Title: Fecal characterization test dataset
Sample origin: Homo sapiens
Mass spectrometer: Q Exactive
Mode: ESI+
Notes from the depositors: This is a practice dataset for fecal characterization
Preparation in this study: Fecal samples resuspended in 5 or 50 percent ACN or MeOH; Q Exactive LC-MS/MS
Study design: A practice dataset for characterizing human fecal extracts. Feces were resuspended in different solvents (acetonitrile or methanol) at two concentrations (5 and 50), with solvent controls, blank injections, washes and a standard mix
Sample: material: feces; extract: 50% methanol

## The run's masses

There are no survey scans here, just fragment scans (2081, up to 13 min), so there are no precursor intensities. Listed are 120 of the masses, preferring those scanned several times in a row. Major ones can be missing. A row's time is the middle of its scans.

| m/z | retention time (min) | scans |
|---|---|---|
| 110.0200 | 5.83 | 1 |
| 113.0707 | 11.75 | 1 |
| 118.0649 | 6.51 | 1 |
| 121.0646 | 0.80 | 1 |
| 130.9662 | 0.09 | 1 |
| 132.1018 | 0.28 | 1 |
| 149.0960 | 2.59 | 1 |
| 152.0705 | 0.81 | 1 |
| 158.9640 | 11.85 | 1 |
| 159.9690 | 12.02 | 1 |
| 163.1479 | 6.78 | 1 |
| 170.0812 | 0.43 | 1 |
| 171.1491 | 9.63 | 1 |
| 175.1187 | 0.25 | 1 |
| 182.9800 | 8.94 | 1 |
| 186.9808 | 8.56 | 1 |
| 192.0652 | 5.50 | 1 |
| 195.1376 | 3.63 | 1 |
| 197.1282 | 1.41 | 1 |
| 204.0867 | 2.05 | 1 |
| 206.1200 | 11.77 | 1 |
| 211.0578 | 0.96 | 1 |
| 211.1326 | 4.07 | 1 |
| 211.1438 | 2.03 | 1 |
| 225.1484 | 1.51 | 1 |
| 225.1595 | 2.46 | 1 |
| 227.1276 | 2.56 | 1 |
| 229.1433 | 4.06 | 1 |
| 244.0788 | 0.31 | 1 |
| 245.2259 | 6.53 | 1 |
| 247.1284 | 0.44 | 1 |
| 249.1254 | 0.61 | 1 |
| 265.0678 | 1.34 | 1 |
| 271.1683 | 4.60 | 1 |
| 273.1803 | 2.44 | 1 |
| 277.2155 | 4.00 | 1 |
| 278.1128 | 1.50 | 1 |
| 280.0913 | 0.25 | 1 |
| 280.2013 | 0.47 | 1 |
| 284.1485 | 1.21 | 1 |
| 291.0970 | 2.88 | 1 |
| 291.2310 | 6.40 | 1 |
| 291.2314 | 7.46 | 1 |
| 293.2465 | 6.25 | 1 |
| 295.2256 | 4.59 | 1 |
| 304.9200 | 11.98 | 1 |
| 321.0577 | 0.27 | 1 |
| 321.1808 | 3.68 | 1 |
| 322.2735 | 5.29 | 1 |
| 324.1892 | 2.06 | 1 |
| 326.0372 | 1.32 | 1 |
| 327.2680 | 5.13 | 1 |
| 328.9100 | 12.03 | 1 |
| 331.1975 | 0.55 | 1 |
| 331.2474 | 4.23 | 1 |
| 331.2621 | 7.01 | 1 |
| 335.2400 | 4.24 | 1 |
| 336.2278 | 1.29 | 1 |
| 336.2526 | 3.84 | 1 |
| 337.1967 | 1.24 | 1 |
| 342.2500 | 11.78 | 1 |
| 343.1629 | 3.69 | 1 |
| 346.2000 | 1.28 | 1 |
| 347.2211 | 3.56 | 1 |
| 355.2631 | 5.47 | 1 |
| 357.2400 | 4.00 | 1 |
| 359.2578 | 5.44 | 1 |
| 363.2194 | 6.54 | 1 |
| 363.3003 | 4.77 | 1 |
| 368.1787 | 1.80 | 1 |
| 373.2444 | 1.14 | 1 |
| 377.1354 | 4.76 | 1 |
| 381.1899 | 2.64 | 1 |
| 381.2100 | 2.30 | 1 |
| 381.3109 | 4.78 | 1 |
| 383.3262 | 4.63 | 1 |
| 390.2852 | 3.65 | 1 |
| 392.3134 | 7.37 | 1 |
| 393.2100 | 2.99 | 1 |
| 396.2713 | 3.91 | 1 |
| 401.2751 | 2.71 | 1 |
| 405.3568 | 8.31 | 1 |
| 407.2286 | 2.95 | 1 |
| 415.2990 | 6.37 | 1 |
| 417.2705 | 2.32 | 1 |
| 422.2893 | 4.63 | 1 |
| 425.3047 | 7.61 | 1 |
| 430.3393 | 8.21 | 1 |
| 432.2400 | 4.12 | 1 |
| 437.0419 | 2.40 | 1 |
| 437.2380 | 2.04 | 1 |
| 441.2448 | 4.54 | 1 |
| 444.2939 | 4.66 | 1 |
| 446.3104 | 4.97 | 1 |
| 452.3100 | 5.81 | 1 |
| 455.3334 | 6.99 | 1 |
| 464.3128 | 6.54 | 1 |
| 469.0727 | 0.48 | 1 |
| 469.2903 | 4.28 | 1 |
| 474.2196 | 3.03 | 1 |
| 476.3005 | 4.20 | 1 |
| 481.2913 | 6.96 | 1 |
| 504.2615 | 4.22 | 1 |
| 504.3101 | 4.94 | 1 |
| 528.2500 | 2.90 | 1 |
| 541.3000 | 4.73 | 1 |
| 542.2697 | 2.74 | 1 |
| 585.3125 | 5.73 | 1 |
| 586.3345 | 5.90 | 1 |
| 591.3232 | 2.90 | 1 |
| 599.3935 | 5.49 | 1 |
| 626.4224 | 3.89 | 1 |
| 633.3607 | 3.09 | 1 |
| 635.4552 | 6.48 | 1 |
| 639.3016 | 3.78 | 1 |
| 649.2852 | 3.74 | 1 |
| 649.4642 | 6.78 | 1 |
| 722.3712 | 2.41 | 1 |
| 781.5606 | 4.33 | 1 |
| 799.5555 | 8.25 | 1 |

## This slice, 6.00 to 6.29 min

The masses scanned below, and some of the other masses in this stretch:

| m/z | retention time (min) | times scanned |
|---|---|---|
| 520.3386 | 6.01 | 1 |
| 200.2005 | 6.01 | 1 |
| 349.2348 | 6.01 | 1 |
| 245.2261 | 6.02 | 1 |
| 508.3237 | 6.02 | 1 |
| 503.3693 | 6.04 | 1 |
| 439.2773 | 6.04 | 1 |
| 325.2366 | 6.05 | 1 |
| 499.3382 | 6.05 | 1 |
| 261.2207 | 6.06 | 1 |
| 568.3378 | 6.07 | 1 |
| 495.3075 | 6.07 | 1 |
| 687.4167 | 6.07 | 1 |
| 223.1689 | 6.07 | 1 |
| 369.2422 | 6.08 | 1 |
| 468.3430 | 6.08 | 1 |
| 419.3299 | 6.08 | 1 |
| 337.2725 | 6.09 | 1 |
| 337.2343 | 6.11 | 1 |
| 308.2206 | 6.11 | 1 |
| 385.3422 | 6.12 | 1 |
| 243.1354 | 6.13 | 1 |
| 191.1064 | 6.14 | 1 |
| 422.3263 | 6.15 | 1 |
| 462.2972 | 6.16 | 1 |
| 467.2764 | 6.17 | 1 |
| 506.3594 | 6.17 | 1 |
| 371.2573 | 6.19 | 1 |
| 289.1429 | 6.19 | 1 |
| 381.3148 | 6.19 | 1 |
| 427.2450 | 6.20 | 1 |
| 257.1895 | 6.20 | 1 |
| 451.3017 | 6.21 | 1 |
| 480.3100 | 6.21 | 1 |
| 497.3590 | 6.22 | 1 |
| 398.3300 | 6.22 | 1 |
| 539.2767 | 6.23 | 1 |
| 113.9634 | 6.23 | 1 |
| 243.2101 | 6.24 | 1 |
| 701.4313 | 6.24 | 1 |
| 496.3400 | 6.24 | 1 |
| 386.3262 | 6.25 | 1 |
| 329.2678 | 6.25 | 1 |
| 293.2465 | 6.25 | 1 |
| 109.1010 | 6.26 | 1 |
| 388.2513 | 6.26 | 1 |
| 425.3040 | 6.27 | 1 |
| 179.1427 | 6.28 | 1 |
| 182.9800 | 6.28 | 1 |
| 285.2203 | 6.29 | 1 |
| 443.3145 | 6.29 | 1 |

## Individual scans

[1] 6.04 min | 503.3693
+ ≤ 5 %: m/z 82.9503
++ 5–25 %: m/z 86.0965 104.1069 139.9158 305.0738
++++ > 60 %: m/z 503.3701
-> Small ions: 104.1069 C5H14NO+, 86.0965 C5H12N+. Possible markers: 104.1069 (choline), 86.0965 (leucine or isoleucine immonium).

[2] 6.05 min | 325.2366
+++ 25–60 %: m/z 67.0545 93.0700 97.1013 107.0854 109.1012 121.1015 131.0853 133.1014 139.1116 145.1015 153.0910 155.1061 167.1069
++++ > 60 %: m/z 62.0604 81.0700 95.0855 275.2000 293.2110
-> Likely formula C19H32O4 ([M+H]+, ion C19H33O4+). (p = 0.91).
Fragment ions:
  67.0545: C5H7+
  81.0700: C6H9+
  93.0700: C7H9+
  95.0855: C7H11+
  97.1013: C7H13+
  107.0854: C8H11+
  109.1012: C8H13+
  121.1015: C9H13+
  131.0853: C10H11+
  133.1014: C10H13+
  139.1116: C9H15O+
  145.1015: C11H13+
  153.0910: C9H13O2+
  155.1061: C9H15O2+
  167.1069: C10H15O2+
  275.2000: C18H27O2+
  293.2110: C18H29O3+ (CH4O lost)

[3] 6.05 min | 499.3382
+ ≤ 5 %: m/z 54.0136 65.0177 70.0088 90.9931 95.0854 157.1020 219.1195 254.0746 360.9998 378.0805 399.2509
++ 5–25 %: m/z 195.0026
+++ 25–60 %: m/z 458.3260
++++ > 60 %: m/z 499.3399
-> Ion formula probably C29H48NaO5+. A better scan would help confirm this.

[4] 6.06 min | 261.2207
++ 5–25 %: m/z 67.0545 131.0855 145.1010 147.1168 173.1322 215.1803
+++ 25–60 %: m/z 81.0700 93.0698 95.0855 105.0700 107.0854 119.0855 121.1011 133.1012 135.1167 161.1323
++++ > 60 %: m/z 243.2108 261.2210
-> Tentatively the lipid FA 18:3 (C18H30O2, [M+H-H2O]+). (p = 0.53).
Fragment ions:
  67.0545: C5H7+
  81.0700: C6H9+
  93.0698: C7H9+
  95.0855: C7H11+
  105.0700: C8H9+
  107.0854: C8H11+
  119.0855: C9H11+
  121.1011: C9H13+
  131.0855: C10H11+
  133.1012: C10H13+
  135.1167: C10H15+
  145.1010: C11H13+
  147.1168: C11H15+
  161.1323: C12H17+
  173.1322: C13H17+ (C5H12O lost)
  215.1803: C16H23+ (C2H6O lost)
  243.2108: C18H27+ (H2O lost)
  261.2210: C18H29O+ (precursor)

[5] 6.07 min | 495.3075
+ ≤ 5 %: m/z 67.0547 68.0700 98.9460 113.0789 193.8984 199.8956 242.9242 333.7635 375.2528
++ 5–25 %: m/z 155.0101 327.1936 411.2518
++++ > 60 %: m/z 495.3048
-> Formula candidates: C24H48O8P+ 0.35. Small ions: 67.0547 C5H7+.

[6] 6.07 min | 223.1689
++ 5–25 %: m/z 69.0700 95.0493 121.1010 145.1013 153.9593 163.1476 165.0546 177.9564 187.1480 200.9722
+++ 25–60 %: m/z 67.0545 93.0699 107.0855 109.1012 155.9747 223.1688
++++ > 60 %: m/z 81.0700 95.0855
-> Ion formula C14H23O2+; adduct and structure open. (p = 1.00).
Fragment ions:
  67.0545: C5H7+
  69.0700: C5H9+
  81.0700: C6H9+
  93.0699: C7H9+
  95.0493: C6H7O+
  95.0855: C7H11+
  107.0855: C8H11+
  109.1012: C8H13+
  121.1010: C9H13+
  145.1013: C11H13+
  163.1476: C12H19+ (C2H4O2 lost)
  187.1480: C14H19+ (2 H2O lost)
  223.1688: C14H23O2+ (precursor)

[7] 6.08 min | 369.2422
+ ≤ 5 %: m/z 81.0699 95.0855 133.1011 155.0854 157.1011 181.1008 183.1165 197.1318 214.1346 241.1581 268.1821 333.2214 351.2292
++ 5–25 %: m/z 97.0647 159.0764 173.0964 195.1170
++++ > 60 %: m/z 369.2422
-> Ion formula C24H33O3+; adduct and structure open. (p = 0.91). Likely class: Steroids and steroid derivatives.
Fragment ions:
  81.0699: C6H9+
  95.0855: C7H11+
  97.0647: C6H9O+
  133.1011: C10H13+
  155.0854: C12H11+
  157.1011: C12H13+
  173.0964: C12H13O+
  181.1008: C14H13+
  183.1165: C14H15+
  195.1170: C15H15+
  197.1318: C15H17+
  214.1346: C15H18O+•
  241.1581: C17H21O+
  268.1821: C19H24O+•
  333.2214: C24H29O+ (2 H2O lost)
  369.2422: C24H33O3+ (precursor)

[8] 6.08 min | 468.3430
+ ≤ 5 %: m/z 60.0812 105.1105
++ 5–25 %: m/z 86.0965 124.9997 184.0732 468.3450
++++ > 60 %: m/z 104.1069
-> Probably LPC O-15:0, C23H50NO6P, as [M+H]+. (p = 0.84).
Fragment ions:
  60.0812: C3H10N+
  86.0965: C5H12N+
  104.1069: C5H14NO+
  124.9997: C2H6O4P+
  184.0732: C5H15NO4P+
  468.3450: C23H51NO6P+ (precursor)

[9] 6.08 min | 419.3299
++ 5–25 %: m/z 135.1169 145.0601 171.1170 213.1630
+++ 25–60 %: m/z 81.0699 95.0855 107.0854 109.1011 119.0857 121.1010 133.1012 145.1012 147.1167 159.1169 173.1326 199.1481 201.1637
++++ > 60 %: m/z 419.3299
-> Ion formula probably C30H43O+. (p = 0.76).
Fragment ions:
  81.0699: C6H9+
  95.0855: C7H11+
  107.0854: C8H11+
  109.1011: C8H13+
  119.0857: C9H11+
  121.1010: C9H13+
  133.1012: C10H13+
  135.1169: C10H15+
  145.1012: C11H13+
  147.1167: C11H15+
  159.1169: C12H15+
  171.1170: C13H15+
  173.1326: C13H17+
  199.1481: C15H19+
  201.1637: C15H21+
  213.1630: C16H21+
  419.3299: C30H43O+ (precursor)

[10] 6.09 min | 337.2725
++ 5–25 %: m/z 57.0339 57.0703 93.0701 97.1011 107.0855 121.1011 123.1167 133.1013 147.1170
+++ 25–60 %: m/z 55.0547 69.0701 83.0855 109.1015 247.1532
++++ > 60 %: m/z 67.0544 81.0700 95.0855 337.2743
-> Probably MG 18:2, C21H38O4, as [M+H-H2O]+. (p = 0.89).
Fragment ions:
  55.0547: C4H7+
  57.0339: C3H5O+
  57.0703: C4H9+
  67.0544: C5H7+
  69.0701: C5H9+
  81.0700: C6H9+
  83.0855: C6H11+
  93.0701: C7H9+
  95.0855: C7H11+
  97.1011: C7H13+
  107.0855: C8H11+
  109.1015: C8H13+
  121.1011: C9H13+
  123.1167: C9H15+
  133.1013: C10H13+
  147.1170: C11H15+
  337.2743: C21H37O3+ (precursor)

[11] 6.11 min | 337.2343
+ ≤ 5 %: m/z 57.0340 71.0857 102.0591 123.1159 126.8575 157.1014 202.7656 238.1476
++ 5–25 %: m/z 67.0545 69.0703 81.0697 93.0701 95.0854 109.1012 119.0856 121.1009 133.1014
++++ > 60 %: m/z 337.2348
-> Ion formula probably C18H34NaO4+. (p = 0.53).
Fragment ions:
  57.0340: C3H5O+
  67.0545: C5H7+
  69.0703: C5H9+
  71.0857: C5H11+
  81.0697: C6H9+
  93.0701: C7H9+
  95.0854: C7H11+
  109.1012: C8H13+
  119.0856: C9H11+
  121.1009: C9H13+
  123.1159: C9H15+
  133.1014: C10H13+
  157.1014: C12H13+
  337.2348: C18H34NaO4+ (precursor)

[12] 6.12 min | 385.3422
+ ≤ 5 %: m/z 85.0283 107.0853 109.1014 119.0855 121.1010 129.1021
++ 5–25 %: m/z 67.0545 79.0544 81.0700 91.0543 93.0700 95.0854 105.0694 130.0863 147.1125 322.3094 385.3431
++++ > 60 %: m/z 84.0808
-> Likely formula C22H44N2O3 ([M+H]+, ion C22H45N2O3+). (p = 0.99). Likely class: Carboxylic acids and derivatives.
Fragment ions:
  67.0545: C5H7+
  79.0544: C6H7+
  81.0700: C6H9+
  84.0808: C5H10N+
  91.0543: C7H7+
  93.0700: C7H9+
  95.0854: C7H11+
  105.0694: C8H9+
  121.1010: C9H13+
  130.0863: C6H12NO2+
  147.1125: C6H15N2O2+
  322.3094: C21H40NO+ (CH5NO2 lost)
  385.3431: C22H45N2O3+ (precursor)
Possible structures for C22H44N2O3 [M+H]+ (probability):
  2-amino-6-(hexadecanoylamino)hexanoic acid, CCCCCCCCCCCCCCCC(=O)NCCCCC(N)C(=O)O 0.14
  other 0.86

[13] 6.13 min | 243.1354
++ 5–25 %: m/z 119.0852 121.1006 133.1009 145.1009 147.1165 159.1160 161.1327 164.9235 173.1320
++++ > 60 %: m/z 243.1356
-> Likely formula C14H20O2 ([M+Na]+, ion C14H20NaO2+). Another ion of the same compound would help confirm this. (p = 0.74).
Fragment ions:
  119.0852: C9H11+
  121.1006: C9H13+
  133.1009: C10H13+
  145.1009: C11H13+ (C3H7NaO2 lost)
  147.1165: C11H15+ (C3H5NaO2 lost)
  159.1160: C12H15+ (C2H5NaO2 lost)
  161.1327: C12H17+ (C2H3NaO2 lost)
  173.1320: C13H17+ (CH3NaO2 lost)
  243.1356: C14H20NaO2+ (precursor)

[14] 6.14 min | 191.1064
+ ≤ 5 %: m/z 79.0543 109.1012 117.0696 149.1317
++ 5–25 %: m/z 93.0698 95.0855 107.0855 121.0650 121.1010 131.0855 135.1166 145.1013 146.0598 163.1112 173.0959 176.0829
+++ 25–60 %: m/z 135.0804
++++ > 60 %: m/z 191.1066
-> Ion formula C12H15O2+; adduct and structure open. (p = 1.00).
Fragment ions:
  79.0543: C6H7+
  93.0698: C7H9+ (C5H6O2 lost)
  95.0855: C7H11+ (C5H4O2 lost)
  107.0855: C8H11+ (C4H4O2 lost)
  109.1012: C8H13+ (C4H2O2 lost)
  117.0696: C9H9+ (C3H6O2 lost)
  121.0650: C8H9O+ (C4H6O lost)
  121.1010: C9H13+ (C3H2O2 lost)
  131.0855: C10H11+ (C2H4O2 lost)
  135.0804: C9H11O+ (C3H4O lost)
  135.1166: C10H15+ (C2O2 lost)
  145.1013: C11H13+ (CH2O2 lost)
  163.1112: C11H15O+ (CO lost)
  173.0959: C12H13O+ (H2O lost)
  176.0829: C11H12O2+•
  191.1066: C12H15O2+ (precursor)

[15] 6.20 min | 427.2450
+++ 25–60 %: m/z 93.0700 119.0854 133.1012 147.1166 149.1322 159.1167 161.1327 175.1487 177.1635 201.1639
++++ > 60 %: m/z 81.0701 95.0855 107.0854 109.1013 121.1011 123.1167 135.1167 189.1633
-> Formula candidates: C19H40O8P+ 0.22; C24H36NaO5+ 0.12. Small ions: 161.1327 C12H17+, 159.1167 C12H15+, 149.1322 C11H17+, 147.1166 C11H15+, 135.1167 C10H15+, 133.1012 C10H13+, 123.1167 C9H15+, 121.1011 C9H13+, 119.0854 C9H11+, 109.1013 C8H13+, 107.0854 C8H11+, 95.0855 C7H11+, 93.0700 C7H9+, 81.0701 C6H9+.

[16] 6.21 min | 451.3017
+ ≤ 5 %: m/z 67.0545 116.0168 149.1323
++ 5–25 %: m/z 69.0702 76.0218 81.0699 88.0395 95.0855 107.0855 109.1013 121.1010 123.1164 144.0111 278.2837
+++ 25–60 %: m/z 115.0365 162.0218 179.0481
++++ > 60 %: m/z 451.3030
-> Small ions: 149.1323 C11H17+, 123.1164 C9H15+, 121.1010 C9H13+, 109.1013 C8H13+, 107.0855 C8H11+, 95.0855 C7H11+, 88.0395 C3H6NO2+, 81.0699 C6H9+, 69.0702 C5H9+, 67.0545 C5H7+.

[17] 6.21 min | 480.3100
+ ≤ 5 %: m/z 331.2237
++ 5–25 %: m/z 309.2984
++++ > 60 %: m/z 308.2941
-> [M+H]+ of C23H46NO7P; a weak lead is GP-NAE 18:1, CCCCCCCCC=CCCCCCCCC(=O)NCCOP(=O)(O)OCC(O)CO or something close to it. (p = 0.59). Likely class: Glycerophospholipids.
Fragment ions:
  308.2941: C20H38NO+

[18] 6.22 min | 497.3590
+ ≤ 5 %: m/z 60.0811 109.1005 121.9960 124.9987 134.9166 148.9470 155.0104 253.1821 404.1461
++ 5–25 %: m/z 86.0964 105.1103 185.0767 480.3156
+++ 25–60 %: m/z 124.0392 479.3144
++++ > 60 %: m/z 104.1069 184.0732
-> Small ions: 124.0392 C6H6NO2+, 104.1069 C5H14NO+, 86.0964 C5H12N+. Possible markers: 104.1069 (choline).

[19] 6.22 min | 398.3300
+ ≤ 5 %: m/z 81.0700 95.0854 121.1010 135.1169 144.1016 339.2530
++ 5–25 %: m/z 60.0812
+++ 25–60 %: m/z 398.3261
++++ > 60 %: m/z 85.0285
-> Small ions: 85.0285 C4H5O2+, 60.0812 C3H10N+. Possible markers: 85.0285 (the acylcarnitine marker).

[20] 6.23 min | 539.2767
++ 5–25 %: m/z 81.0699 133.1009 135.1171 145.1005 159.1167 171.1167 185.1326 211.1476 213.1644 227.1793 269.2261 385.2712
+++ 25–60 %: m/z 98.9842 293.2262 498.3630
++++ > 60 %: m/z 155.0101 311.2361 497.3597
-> Tentatively the lipid LPG 22:6 (C28H45O9P, [M+H-H2O]+). (p = 0.58).
Fragment ions:
  81.0699: C6H9+
  98.9842: H4O4P+
  133.1009: C10H13+
  135.1171: C10H15+
  145.1005: C11H13+
  155.0101: C3H8O5P+
  159.1167: C12H15+
  171.1167: C13H15+
  185.1326: C14H17+
  211.1476: C16H19+
  213.1644: C16H21+
  227.1793: C17H23+
  269.2261: C20H29+
  293.2262: C22H29+
  311.2361: C22H31O+

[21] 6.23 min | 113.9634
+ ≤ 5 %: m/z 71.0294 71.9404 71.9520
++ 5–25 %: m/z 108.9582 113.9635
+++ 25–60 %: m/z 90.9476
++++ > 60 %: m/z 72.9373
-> Probably not a sample metabolite as such: iron adduct ion, FeC2H4NO+. (p = 0.97)

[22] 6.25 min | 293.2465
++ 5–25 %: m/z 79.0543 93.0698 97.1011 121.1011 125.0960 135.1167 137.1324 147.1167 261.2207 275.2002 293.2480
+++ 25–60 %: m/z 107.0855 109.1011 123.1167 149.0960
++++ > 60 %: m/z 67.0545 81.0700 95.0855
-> Tentatively the lipid FA 18:3 methyl ester (C19H32O2, [M+H]+). (p = 0.83).
Fragment ions:
  67.0545: C5H7+
  79.0543: C6H7+
  81.0700: C6H9+
  93.0698: C7H9+
  95.0855: C7H11+
  97.1011: C7H13+
  107.0855: C8H11+
  109.1011: C8H13+
  121.1011: C9H13+
  123.1167: C9H15+
  125.0960: C8H13O+
  135.1167: C10H15+
  137.1324: C10H17+
  147.1167: C11H15+
  149.0960: C10H13O+
  261.2207: C18H29O+ (CH4O lost)
  293.2480: C19H33O2+ (precursor)

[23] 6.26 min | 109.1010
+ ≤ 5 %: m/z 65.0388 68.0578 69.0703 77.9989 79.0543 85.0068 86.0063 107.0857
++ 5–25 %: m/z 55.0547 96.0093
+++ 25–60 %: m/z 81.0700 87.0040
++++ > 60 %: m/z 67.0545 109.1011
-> Ion formula C8H13+; adduct and structure open. (p = 1.00).
Fragment ions:
  55.0547: C4H7+ (C4H6 lost)
  67.0545: C5H7+ (C3H6 lost)
  79.0543: C6H7+ (C2H6 lost)
  81.0700: C6H9+ (C2H4 lost)
  109.1011: C8H13+ (precursor)

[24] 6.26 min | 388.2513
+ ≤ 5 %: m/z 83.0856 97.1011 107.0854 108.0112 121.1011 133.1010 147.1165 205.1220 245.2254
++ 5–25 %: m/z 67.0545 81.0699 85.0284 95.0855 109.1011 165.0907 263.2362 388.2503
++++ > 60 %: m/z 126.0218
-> Probably FA 18:2 amide of taurine, C20H37NO4S, as [M+H]+. (p = 0.82).
Fragment ions:
  67.0545: C5H7+
  81.0699: C6H9+
  85.0284: C4H5O2+
  95.0855: C7H11+
  109.1011: C8H13+
  126.0218: C2H8NO3S+
  165.0907: C10H13O2+
  245.2254: C18H29+
  263.2362: C18H31O+
  388.2503: C20H38NO4S+ (precursor)

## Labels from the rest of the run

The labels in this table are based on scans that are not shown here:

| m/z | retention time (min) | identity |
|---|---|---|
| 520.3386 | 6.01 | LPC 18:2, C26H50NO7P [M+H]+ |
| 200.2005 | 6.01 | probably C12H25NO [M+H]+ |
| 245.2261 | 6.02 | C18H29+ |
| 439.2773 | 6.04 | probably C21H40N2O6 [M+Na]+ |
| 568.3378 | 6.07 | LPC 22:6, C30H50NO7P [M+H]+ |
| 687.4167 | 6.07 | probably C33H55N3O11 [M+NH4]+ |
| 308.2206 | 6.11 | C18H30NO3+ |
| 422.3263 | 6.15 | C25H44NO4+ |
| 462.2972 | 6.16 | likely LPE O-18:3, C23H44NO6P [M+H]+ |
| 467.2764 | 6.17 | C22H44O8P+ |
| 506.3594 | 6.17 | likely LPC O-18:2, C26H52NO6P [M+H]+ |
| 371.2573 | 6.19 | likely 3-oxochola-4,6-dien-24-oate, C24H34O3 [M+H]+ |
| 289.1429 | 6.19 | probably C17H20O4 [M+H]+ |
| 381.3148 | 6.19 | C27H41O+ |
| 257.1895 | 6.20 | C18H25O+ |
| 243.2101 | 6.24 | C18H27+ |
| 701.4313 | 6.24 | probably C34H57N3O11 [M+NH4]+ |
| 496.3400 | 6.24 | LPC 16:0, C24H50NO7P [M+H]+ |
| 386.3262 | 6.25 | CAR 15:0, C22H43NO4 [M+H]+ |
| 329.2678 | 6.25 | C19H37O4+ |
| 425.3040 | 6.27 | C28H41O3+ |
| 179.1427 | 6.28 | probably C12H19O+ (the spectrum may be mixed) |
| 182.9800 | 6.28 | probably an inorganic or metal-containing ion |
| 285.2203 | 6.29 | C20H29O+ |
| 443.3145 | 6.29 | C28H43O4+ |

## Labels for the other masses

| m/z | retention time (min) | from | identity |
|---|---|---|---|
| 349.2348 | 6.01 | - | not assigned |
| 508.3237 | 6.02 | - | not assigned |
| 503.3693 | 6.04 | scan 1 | not assigned |
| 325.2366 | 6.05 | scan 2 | probably C19H32O4 [M+H]+ |
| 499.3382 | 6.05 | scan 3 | tentatively C29H48NaO5+ |
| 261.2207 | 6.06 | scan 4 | tentatively FA 18:3, C18H30O2 [M+H-H2O]+ |
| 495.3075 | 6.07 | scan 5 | not assigned |
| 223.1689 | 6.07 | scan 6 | C14H23O2+ |
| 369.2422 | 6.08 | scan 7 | C24H33O3+ |
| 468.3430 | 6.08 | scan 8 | likely LPC O-15:0, C23H50NO6P [M+H]+ |
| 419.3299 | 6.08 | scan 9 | tentatively C30H43O+ |
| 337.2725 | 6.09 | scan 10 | likely MG 18:2, C21H38O4 [M+H-H2O]+ |
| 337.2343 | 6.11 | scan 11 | tentatively C18H34NaO4+ |
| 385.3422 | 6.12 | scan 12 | probably C22H44N2O3 [M+H]+ |
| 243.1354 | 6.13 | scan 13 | probably C14H20O2 [M+Na]+ |
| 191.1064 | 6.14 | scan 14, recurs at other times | C12H15O2+ (perhaps background, or a peak's tail) |
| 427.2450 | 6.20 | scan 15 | not assigned |
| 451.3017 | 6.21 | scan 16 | not assigned |
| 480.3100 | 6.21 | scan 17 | tentatively GP-NAE 18:1 or an isomer, C23H46NO7P [M+H]+ |
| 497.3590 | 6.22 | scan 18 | not assigned |
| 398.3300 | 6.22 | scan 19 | not assigned |
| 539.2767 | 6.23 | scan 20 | tentatively LPG 22:6, C28H45O9P [M+H-H2O]+ |
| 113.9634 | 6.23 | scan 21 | probably an iron adduct ion |
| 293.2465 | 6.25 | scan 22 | tentatively FA 18:3 methyl ester, C19H32O2 [M+H]+ |
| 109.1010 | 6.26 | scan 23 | C8H13+ |
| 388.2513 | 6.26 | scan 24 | likely FA 18:2 amide of taurine, C20H37NO4S [M+H]+ |